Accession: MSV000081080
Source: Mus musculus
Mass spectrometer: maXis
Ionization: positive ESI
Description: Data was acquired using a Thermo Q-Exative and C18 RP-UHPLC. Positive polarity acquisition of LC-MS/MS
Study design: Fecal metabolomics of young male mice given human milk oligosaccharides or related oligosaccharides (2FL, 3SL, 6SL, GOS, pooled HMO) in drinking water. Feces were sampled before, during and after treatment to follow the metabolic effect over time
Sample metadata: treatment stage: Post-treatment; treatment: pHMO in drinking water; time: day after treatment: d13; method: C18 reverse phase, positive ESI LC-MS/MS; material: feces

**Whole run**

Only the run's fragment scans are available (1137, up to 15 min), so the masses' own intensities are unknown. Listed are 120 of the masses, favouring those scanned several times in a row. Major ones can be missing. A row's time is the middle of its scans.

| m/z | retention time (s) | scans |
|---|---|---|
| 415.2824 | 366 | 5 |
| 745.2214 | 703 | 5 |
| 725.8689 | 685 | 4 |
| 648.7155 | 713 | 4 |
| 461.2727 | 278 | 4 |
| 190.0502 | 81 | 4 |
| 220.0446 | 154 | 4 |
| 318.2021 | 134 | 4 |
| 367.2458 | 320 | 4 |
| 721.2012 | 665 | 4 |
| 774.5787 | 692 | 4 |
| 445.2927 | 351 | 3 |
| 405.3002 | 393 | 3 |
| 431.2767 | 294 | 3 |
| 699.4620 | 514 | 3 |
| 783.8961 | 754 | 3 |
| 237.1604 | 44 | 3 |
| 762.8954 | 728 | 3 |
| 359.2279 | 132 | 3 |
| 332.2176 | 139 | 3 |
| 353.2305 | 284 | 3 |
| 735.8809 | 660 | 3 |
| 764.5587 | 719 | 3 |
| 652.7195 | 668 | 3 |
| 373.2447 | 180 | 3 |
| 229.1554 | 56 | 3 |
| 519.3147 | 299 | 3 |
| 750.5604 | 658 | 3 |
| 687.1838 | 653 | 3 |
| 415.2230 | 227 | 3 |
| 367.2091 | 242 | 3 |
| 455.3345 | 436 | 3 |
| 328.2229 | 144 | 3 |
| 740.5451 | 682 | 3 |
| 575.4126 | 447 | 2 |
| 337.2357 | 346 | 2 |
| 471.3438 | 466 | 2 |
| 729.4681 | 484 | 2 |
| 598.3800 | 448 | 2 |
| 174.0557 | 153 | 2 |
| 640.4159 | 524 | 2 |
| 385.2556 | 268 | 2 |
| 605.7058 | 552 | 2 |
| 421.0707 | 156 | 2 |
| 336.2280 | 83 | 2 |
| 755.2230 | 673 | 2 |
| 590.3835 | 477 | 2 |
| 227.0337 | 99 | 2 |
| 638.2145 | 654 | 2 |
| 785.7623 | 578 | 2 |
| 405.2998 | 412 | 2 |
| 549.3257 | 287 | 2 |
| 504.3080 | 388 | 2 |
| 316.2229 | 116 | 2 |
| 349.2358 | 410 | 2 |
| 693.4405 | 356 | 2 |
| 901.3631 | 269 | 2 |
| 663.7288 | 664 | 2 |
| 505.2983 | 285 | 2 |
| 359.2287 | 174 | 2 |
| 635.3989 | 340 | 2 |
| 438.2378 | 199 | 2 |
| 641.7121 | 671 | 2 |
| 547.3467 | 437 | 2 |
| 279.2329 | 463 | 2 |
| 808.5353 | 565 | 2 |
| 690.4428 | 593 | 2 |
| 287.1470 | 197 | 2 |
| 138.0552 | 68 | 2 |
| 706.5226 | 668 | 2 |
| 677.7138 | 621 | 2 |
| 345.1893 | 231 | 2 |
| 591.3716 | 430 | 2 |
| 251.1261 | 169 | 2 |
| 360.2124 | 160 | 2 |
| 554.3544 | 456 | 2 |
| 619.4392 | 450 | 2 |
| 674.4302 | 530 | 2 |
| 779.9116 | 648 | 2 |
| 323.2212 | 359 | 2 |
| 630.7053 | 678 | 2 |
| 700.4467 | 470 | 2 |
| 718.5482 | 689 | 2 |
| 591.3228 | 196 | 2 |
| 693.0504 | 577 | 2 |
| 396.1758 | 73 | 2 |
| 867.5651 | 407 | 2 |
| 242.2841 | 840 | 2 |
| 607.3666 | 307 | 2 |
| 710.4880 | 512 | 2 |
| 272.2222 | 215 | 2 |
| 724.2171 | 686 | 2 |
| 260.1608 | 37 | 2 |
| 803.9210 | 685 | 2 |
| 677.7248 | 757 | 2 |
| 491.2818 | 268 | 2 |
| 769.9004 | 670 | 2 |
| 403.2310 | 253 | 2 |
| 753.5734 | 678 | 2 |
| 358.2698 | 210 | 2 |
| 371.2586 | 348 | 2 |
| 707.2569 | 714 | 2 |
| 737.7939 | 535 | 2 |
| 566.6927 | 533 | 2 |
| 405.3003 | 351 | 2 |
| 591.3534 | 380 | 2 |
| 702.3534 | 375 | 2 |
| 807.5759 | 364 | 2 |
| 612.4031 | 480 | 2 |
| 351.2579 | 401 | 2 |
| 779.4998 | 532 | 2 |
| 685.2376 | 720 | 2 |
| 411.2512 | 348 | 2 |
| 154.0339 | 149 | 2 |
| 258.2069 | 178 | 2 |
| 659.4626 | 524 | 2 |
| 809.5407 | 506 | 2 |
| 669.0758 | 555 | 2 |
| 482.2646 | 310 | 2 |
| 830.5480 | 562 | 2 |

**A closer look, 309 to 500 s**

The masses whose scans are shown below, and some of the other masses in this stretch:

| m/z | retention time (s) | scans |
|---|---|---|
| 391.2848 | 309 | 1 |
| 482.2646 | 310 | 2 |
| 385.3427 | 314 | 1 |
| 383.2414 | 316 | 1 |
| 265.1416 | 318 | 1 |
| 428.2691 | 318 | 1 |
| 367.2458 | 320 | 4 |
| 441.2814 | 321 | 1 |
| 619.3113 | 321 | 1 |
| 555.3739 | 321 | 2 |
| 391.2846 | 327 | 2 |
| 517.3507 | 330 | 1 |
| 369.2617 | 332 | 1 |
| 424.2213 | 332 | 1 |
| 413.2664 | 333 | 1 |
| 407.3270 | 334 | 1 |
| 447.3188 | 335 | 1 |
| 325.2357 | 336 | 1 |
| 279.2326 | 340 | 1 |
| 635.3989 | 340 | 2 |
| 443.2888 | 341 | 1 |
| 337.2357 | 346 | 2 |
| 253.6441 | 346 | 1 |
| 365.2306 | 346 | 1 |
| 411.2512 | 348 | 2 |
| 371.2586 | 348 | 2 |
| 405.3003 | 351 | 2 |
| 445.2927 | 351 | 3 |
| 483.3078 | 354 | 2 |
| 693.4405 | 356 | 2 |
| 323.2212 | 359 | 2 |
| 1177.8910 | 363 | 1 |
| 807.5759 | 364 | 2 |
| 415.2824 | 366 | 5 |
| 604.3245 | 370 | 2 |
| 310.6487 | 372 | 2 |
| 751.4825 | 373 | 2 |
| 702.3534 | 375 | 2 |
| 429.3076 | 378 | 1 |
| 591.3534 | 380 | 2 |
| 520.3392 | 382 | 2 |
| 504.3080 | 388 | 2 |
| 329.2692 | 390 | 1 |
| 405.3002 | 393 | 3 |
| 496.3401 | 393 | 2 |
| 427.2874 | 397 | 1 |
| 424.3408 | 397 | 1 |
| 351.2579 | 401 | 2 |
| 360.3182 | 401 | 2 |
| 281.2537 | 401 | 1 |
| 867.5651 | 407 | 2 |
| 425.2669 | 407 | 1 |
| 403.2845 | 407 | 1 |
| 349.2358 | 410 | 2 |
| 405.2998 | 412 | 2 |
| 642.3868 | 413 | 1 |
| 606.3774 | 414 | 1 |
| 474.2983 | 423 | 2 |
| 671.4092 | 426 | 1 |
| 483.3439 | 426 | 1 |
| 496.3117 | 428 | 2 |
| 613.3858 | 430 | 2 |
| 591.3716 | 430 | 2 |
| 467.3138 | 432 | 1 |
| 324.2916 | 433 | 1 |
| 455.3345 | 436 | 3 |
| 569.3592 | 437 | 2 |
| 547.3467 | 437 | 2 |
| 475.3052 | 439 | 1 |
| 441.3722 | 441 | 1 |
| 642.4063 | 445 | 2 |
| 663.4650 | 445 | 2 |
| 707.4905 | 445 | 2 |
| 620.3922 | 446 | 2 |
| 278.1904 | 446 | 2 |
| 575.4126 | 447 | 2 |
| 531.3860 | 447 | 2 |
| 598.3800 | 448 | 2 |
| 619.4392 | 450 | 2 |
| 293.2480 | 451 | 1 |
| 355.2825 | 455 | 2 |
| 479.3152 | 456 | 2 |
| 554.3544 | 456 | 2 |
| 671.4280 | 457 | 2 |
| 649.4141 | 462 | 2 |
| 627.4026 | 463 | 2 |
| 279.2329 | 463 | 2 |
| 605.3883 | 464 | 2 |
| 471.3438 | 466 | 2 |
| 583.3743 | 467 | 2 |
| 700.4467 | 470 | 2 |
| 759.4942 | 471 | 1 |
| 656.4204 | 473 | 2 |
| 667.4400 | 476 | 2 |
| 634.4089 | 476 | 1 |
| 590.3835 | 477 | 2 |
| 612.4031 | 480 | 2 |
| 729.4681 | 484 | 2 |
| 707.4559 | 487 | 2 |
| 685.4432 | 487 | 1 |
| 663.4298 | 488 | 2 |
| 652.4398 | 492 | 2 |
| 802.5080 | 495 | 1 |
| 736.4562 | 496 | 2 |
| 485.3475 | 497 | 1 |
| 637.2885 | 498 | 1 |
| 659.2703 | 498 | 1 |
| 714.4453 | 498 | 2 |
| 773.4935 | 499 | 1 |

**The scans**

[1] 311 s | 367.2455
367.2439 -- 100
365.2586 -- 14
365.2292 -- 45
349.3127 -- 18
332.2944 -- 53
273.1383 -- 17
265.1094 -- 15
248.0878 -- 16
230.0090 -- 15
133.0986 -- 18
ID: No annotation.

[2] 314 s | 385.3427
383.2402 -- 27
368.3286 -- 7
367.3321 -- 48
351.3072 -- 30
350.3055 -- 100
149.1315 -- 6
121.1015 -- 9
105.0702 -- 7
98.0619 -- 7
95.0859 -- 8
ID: Ion formula probably C22H45N2O3+.
Peak assignments:
- 367.3321 C22H43N2O2+ loss of H2O
- 350.3055 C22H40NO2+ loss of H2O + NH3
- 149.1315 C11H17+
- 121.1015 C9H13+
- 105.0702 C8H9+
- 95.0859 C7H11+

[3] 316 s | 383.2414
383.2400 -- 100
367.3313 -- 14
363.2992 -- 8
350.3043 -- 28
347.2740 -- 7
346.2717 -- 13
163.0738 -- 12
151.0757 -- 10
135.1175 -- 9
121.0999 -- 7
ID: Fragments with one fitting formula: 135.1175 C10H15+.

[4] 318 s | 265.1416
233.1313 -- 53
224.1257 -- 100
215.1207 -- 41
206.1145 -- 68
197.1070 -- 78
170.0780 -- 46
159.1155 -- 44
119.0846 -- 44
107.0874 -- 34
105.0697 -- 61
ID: Ion formula probably C15H21O4+. This scan alone may not settle the call. Some main peaks are unassigned, so the spectrum may be mixed.

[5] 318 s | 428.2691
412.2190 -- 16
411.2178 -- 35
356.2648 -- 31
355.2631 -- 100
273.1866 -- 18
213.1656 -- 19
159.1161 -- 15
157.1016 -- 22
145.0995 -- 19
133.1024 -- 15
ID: Fragments with one fitting formula: 157.1016 C12H13+, 133.1024 C10H13+.

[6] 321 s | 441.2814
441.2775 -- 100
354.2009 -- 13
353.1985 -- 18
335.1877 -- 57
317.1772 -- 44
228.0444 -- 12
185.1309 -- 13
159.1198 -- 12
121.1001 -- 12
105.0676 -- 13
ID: Not annotated.

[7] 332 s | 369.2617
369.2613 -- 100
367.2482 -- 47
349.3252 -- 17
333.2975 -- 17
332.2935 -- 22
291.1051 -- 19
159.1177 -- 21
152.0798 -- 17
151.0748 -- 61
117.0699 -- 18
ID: Fragments with one fitting formula: 159.1177 C12H15+, 117.0699 C9H9+.

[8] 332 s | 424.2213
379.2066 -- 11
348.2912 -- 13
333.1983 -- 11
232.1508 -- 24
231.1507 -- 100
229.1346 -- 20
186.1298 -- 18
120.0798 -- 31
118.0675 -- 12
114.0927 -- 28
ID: Ion formula probably C24H30N3O4+. This scan alone may not settle the call.
Peak assignments:
- 333.1983 C22H25N2O+ loss of C2H5NO3
- 231.1507 C14H19N2O+
- 229.1346 C14H17N2O+
- 120.0798 C8H10N+

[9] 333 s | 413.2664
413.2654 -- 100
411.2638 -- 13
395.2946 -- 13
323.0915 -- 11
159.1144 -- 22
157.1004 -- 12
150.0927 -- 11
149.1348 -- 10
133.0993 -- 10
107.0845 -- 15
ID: Ion formula probably C24H38NaO4+.

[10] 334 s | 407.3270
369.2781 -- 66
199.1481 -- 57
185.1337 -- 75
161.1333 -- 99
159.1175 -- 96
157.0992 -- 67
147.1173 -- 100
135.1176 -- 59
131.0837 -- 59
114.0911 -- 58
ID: Fragments with one fitting formula: 161.1333 C12H17+, 159.1175 C12H15+, 147.1173 C11H15+, 135.1176 C10H15+. Ranked ion formulas (unconfirmed): C24H43N2O3+, score 0.40.

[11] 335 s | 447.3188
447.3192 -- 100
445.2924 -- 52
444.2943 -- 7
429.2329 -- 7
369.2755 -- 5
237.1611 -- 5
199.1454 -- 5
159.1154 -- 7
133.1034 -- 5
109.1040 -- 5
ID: Not annotated.

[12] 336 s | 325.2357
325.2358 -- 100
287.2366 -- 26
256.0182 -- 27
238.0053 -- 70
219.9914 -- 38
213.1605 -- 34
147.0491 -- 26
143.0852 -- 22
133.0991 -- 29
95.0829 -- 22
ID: Unassigned.

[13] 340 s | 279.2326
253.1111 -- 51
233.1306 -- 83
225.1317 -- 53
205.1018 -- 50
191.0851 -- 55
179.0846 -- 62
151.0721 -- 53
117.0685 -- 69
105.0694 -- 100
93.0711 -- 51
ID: Ion formula probably C18H31O2+. Some main peaks are unassigned, so the spectrum may be mixed.

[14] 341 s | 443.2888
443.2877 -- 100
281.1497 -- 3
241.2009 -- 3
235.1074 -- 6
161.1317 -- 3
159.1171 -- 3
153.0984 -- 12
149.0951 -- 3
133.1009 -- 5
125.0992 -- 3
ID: Ion formula probably C24H40N2NaO4+. This scan alone may not settle the call.
Peak assignments:
- 443.2877 precursor
- 161.1317 C12H17+
- 159.1171 C12H15+
- 149.0951 C10H13O+
- 133.1009 C10H13+

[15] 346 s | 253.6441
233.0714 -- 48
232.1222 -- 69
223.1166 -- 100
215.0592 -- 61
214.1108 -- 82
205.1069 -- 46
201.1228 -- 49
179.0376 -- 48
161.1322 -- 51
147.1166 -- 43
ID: No annotation.

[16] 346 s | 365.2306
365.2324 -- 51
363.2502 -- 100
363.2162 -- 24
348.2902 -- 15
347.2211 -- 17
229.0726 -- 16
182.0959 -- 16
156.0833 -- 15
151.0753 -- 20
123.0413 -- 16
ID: Losses from the precursor: H2O to 347.2211.

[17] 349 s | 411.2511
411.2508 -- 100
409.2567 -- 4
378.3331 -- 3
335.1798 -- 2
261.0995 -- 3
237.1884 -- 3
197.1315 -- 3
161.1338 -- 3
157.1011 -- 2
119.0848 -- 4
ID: Ion formula probably C24H36NaO4+. This scan alone may not settle the call.

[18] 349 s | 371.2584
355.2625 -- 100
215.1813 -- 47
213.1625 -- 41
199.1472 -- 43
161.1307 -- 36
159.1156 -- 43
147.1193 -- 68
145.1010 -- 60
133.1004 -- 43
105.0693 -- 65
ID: The ion is C24H35O3+. Class: Steroids and steroid derivatives.
Peak assignments:
- 213.1625 C16H21+
- 199.1472 C15H19+
- 159.1156 C12H15+
- 145.1010 C11H13+
- 133.1004 C10H13+
- 105.0693 C8H9+

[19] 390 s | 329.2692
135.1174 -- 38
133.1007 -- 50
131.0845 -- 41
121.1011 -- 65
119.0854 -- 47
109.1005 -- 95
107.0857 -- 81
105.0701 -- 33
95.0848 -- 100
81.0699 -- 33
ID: Ion C19H37O4+, likely [M+H]+ of C19H36O4; structure open.
Peak assignments:
- 135.1174 C10H15+
- 133.1007 C10H13+
- 131.0845 C10H11+
- 121.1011 C9H13+
- 119.0854 C9H11+
- 109.1005 C8H13+
- 107.0857 C8H11+
- 105.0701 C8H9+
- 95.0848 C7H11+
- 81.0699 C6H9+

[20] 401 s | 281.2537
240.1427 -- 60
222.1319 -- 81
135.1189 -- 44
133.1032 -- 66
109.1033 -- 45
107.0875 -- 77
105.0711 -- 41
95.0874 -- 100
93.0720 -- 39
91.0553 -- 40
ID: No annotation.

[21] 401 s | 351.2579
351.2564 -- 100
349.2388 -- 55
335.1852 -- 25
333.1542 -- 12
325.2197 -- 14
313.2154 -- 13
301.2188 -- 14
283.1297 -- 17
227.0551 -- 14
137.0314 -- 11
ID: Unassigned.

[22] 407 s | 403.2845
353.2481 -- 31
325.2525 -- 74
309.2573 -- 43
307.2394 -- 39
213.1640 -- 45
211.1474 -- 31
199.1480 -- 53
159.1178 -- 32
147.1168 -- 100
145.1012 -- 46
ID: Level 3: related to the [M+H-H2O]+ ion of 3-alpha-7-beta-12-keto, CC(CCC(=O)O)C1CCC2C3C(O)CC4CC(O)CCC4(C)C3CC(=O)C12C, with +CH2 (+14.0157 Da). (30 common, 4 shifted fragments) That gives C25H39O4+. The link is tentative.
Peak assignments:
- 353.2481 C24H33O2+
- 325.2525 C23H33O+ loss of C2H6O3
- 307.2394 C23H31+
- 213.1640 C16H21+
- 211.1474 C16H19+
- 199.1480 C15H19+
- 159.1178 C12H15+
- 147.1168 C11H15+
- 145.1012 C11H13+

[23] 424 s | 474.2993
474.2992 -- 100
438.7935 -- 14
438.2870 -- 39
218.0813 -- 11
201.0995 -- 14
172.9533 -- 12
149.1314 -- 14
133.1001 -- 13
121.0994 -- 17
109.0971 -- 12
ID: Unassigned.

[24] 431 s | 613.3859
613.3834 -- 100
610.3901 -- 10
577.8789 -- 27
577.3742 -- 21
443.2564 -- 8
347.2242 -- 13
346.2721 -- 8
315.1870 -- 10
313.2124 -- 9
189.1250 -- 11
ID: No confident match or formula.

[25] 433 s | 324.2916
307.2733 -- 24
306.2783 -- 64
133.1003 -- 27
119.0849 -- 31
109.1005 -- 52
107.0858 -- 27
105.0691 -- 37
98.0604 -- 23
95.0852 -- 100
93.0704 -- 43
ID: Ion formula probably C20H38NO2+.
Peak assignments:
- 306.2783 C20H36NO+ loss of H2O
- 133.1003 C10H13+
- 119.0849 C9H11+
- 109.1005 C8H13+
- 107.0858 C8H11+
- 105.0691 C8H9+
- 95.0852 C7H11+
- 93.0704 C7H9+

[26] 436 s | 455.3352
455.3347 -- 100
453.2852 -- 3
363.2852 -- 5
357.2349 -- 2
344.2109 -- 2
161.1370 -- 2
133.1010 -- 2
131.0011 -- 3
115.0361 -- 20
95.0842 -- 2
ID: Ion formula probably C24H48NaO6+.
Peak assignments:
- 455.3347 precursor
- 363.2852 C21H40NaO3+ loss of C3H8O3
- 133.1010 C10H13+
- 115.0361 C3H8NaO3+

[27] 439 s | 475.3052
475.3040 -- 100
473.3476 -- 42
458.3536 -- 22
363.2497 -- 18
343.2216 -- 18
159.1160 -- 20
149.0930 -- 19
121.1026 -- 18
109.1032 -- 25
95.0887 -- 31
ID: Ion formula probably C28H43O6+. Some main peaks are unassigned, so the spectrum may be mixed.

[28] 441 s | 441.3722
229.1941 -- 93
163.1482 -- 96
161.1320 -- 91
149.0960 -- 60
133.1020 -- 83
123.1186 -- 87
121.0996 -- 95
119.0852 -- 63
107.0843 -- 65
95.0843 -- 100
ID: The ion is C30H49O2+.
Peak assignments:
- 229.1941 C17H25+
- 163.1482 C12H19+
- 161.1320 C12H17+
- 149.0960 C10H13O+
- 133.1020 C10H13+
- 119.0852 C9H11+
- 107.0843 C8H11+
- 95.0843 C7H11+

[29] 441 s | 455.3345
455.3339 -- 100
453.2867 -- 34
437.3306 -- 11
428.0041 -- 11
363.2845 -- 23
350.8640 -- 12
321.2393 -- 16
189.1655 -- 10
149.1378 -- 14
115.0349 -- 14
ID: Ion formula probably C24H48NaO6+. This scan alone may not settle the call.

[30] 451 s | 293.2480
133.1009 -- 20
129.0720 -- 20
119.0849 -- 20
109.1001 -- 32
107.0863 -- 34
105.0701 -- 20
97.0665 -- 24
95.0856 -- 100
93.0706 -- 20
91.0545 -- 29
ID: Ion C19H33O2+, likely [M+H]+ of C19H32O2; structure open.
Peak assignments:
- 133.1009 C10H13+
- 119.0849 C9H11+
- 109.1001 C8H13+
- 107.0863 C8H11+
- 105.0701 C8H9+
- 95.0856 C7H11+
- 93.0706 C7H9+
- 91.0545 C7H7+

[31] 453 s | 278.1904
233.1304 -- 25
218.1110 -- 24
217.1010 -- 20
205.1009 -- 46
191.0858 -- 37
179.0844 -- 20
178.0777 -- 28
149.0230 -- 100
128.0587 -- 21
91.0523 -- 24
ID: The ion is C20H24N+. Some main peaks are unassigned, so the spectrum may be mixed.

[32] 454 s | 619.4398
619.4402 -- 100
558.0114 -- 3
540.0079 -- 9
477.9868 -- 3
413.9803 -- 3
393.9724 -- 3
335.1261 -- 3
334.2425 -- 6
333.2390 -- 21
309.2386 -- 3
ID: Unknown.

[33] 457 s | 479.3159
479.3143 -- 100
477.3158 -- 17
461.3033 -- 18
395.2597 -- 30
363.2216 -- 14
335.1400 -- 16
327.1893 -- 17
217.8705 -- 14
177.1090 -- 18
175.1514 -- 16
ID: Ion formula probably C29H44NaO4+. This scan alone may not settle the call. Some main peaks are unassigned, so the spectrum may be mixed.

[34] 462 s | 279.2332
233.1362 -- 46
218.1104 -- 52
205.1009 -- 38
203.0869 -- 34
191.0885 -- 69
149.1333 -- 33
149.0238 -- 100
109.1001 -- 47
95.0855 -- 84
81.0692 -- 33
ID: The ion is C18H31O2+. This scan alone may not settle the call. Some main peaks are unassigned, so the spectrum may be mixed.

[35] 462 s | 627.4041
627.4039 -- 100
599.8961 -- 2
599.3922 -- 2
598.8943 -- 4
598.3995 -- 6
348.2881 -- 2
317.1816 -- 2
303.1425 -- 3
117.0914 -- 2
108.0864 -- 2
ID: No annotation.

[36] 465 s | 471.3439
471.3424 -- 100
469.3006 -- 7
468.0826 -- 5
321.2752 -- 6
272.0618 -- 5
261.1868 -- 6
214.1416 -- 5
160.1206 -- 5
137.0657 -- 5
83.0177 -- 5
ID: Ion formula probably C30H47O4+. This scan alone may not settle the call.

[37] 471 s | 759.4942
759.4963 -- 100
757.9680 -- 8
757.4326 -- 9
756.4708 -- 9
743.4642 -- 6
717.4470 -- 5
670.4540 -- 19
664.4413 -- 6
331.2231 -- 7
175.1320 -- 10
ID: Losses from the precursor: C3H6 to 717.4470.

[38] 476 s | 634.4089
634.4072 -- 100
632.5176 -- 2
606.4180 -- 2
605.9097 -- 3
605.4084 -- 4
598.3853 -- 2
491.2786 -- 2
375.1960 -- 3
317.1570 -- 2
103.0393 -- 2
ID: Losses from the precursor: 2 H2O to 598.3853. Fragments with one fitting formula: 103.0393 C4H7O3+.

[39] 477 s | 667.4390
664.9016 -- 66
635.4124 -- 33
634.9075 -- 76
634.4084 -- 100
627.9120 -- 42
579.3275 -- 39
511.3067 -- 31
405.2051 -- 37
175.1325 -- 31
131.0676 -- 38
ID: Unknown.

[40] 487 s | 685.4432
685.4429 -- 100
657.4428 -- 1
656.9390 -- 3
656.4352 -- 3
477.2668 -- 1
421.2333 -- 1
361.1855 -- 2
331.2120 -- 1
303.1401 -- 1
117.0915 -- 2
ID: No annotation.

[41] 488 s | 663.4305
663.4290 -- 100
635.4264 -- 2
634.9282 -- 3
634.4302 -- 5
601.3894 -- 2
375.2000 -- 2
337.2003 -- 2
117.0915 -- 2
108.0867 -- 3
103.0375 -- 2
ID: Not annotated.

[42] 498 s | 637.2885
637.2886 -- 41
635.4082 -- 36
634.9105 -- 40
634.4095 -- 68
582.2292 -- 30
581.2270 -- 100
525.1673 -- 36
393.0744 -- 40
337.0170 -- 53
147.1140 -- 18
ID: Losses from the precursor: C4H8 to 581.2270.

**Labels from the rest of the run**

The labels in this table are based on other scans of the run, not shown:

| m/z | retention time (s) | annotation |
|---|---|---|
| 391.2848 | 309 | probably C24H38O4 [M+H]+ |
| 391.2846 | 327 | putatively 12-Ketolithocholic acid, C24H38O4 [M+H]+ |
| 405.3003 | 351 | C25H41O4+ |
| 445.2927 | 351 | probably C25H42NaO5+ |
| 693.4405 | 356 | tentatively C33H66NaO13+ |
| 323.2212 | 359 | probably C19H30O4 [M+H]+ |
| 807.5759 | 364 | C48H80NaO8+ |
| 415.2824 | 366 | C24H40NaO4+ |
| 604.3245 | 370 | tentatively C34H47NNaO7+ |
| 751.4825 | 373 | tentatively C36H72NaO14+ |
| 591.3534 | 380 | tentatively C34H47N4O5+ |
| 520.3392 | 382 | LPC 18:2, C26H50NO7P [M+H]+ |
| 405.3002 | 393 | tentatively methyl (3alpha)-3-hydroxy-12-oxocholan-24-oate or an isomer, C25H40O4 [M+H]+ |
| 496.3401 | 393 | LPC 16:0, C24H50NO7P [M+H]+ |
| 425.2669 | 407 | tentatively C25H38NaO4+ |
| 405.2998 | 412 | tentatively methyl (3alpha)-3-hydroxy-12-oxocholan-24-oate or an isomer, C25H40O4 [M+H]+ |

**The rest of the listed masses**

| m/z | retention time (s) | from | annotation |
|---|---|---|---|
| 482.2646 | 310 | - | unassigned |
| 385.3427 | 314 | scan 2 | tentatively C22H45N2O3+ |
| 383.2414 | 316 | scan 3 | unassigned |
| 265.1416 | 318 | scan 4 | tentatively C15H21O4+ (the spectrum may be mixed) |
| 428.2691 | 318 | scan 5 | unassigned |
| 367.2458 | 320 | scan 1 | unassigned |
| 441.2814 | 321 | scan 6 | unassigned |
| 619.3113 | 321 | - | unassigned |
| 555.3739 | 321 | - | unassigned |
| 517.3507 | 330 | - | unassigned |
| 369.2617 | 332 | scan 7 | unassigned |
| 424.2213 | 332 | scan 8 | tentatively C24H30N3O4+ |
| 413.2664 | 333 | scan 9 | tentatively C24H38NaO4+ |
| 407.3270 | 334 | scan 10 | unassigned |
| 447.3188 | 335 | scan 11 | unassigned |
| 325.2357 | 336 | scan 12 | unassigned |
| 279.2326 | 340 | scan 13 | tentatively C18H31O2+ (the spectrum may be mixed) |
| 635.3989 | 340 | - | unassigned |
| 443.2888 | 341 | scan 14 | tentatively C24H40N2NaO4+ |
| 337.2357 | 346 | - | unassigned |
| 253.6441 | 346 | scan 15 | unassigned |
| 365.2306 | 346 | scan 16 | unassigned |
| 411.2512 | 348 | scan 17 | tentatively C24H36NaO4+ |
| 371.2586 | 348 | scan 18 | C24H35O3+ |
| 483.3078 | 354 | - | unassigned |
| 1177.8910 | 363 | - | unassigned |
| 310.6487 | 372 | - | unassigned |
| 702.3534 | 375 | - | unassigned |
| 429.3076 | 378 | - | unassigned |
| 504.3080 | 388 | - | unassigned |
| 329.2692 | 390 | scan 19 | probably C19H36O4 [M+H]+ |
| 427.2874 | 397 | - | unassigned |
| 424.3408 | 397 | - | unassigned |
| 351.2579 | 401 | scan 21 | unassigned |
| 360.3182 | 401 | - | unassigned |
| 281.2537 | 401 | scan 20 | unassigned |
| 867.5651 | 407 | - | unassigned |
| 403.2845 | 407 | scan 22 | C25H39O4+ |
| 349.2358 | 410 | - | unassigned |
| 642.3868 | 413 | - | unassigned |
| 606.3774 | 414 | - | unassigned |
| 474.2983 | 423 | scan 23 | unassigned |
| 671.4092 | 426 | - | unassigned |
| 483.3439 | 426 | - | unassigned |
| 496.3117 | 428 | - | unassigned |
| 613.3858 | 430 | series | likely a PEG-type polymer or detergent, in a series 44.026 Da apart in neutral mass |
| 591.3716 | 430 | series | likely a PEG-type polymer or detergent, in a series 44.026 Da apart in neutral mass |
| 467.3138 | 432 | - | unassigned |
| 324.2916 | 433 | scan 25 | tentatively C20H38NO2+ |
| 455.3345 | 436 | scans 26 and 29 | tentatively C24H48NaO6+ |
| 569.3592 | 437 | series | likely a PEG-type polymer or detergent, in a series 44.026 Da apart in neutral mass |
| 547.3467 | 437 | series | likely a PEG-type polymer or detergent, in a series 44.026 Da apart in neutral mass |
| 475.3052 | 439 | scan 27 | tentatively C28H43O6+ (the spectrum may be mixed) |
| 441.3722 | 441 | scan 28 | C30H49O2+ |
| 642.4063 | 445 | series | likely a PEG-type polymer or detergent, in a series 44.026 Da apart in neutral mass |
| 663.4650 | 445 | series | likely a PEG-type polymer or detergent, in a series 44.026 Da apart in neutral mass |
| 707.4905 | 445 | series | likely a PEG-type polymer or detergent, in a series 44.026 Da apart in neutral mass |
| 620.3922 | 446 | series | likely a PEG-type polymer or detergent, in a series 44.026 Da apart in neutral mass |
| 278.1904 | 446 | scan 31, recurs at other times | probably C20H24N+ (the spectrum may be mixed) (perhaps background, or a peak's tail) |
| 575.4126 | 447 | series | likely a PEG-type polymer or detergent, in a series 44.026 Da apart in neutral mass |
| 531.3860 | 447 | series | likely a PEG-type polymer or detergent, in a series 44.026 Da apart in neutral mass |
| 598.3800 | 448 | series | likely a PEG-type polymer or detergent, in a series 44.026 Da apart in neutral mass |
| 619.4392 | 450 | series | likely a PEG-type polymer or detergent, in a series 44.026 Da apart in neutral mass |
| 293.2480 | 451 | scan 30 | probably C19H32O2 [M+H]+ |
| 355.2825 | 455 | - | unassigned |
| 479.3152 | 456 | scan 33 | tentatively C29H44NaO4+ (the spectrum may be mixed) |
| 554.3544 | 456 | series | likely a PEG-type polymer or detergent, in a series 44.026 Da apart in neutral mass |
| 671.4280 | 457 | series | likely a PEG-type polymer or detergent, in a series 44.026 Da apart in neutral mass |
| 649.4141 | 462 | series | likely a PEG-type polymer or detergent, in a series 44.026 Da apart in neutral mass |
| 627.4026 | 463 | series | likely a PEG-type polymer or detergent, in a series 44.026 Da apart in neutral mass |
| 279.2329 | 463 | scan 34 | probably C18H31O2+ (the spectrum may be mixed) |
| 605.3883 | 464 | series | likely a PEG-type polymer or detergent, in a series 44.026 Da apart in neutral mass |
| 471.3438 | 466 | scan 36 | tentatively C30H47O4+ |
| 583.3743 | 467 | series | likely a PEG-type polymer or detergent, in a series 44.026 Da apart in neutral mass |
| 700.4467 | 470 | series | likely a PEG-type polymer or detergent, in a series 44.026 Da apart in neutral mass |
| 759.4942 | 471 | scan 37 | unassigned |
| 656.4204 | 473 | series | likely a PEG-type polymer or detergent, in a series 44.026 Da apart in neutral mass |
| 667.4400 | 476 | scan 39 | unassigned |
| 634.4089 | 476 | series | likely a PEG-type polymer or detergent, in a series 44.026 Da apart in neutral mass |
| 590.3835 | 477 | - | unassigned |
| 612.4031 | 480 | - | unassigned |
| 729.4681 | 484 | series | likely a PEG-type polymer or detergent, in a series 44.026 Da apart in neutral mass |
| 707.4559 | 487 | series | likely a PEG-type polymer or detergent, in a series 44.026 Da apart in neutral mass |
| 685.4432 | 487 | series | likely a PEG-type polymer or detergent, in a series 44.026 Da apart in neutral mass |
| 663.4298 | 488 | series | likely a PEG-type polymer or detergent, in a series 44.026 Da apart in neutral mass |
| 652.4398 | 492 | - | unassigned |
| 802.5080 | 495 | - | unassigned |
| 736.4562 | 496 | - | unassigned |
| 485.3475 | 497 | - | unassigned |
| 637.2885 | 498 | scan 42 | unassigned |
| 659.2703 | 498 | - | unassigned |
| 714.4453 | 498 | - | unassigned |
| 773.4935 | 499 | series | likely a PEG-type polymer or detergent, in a series 44.026 Da apart in neutral mass |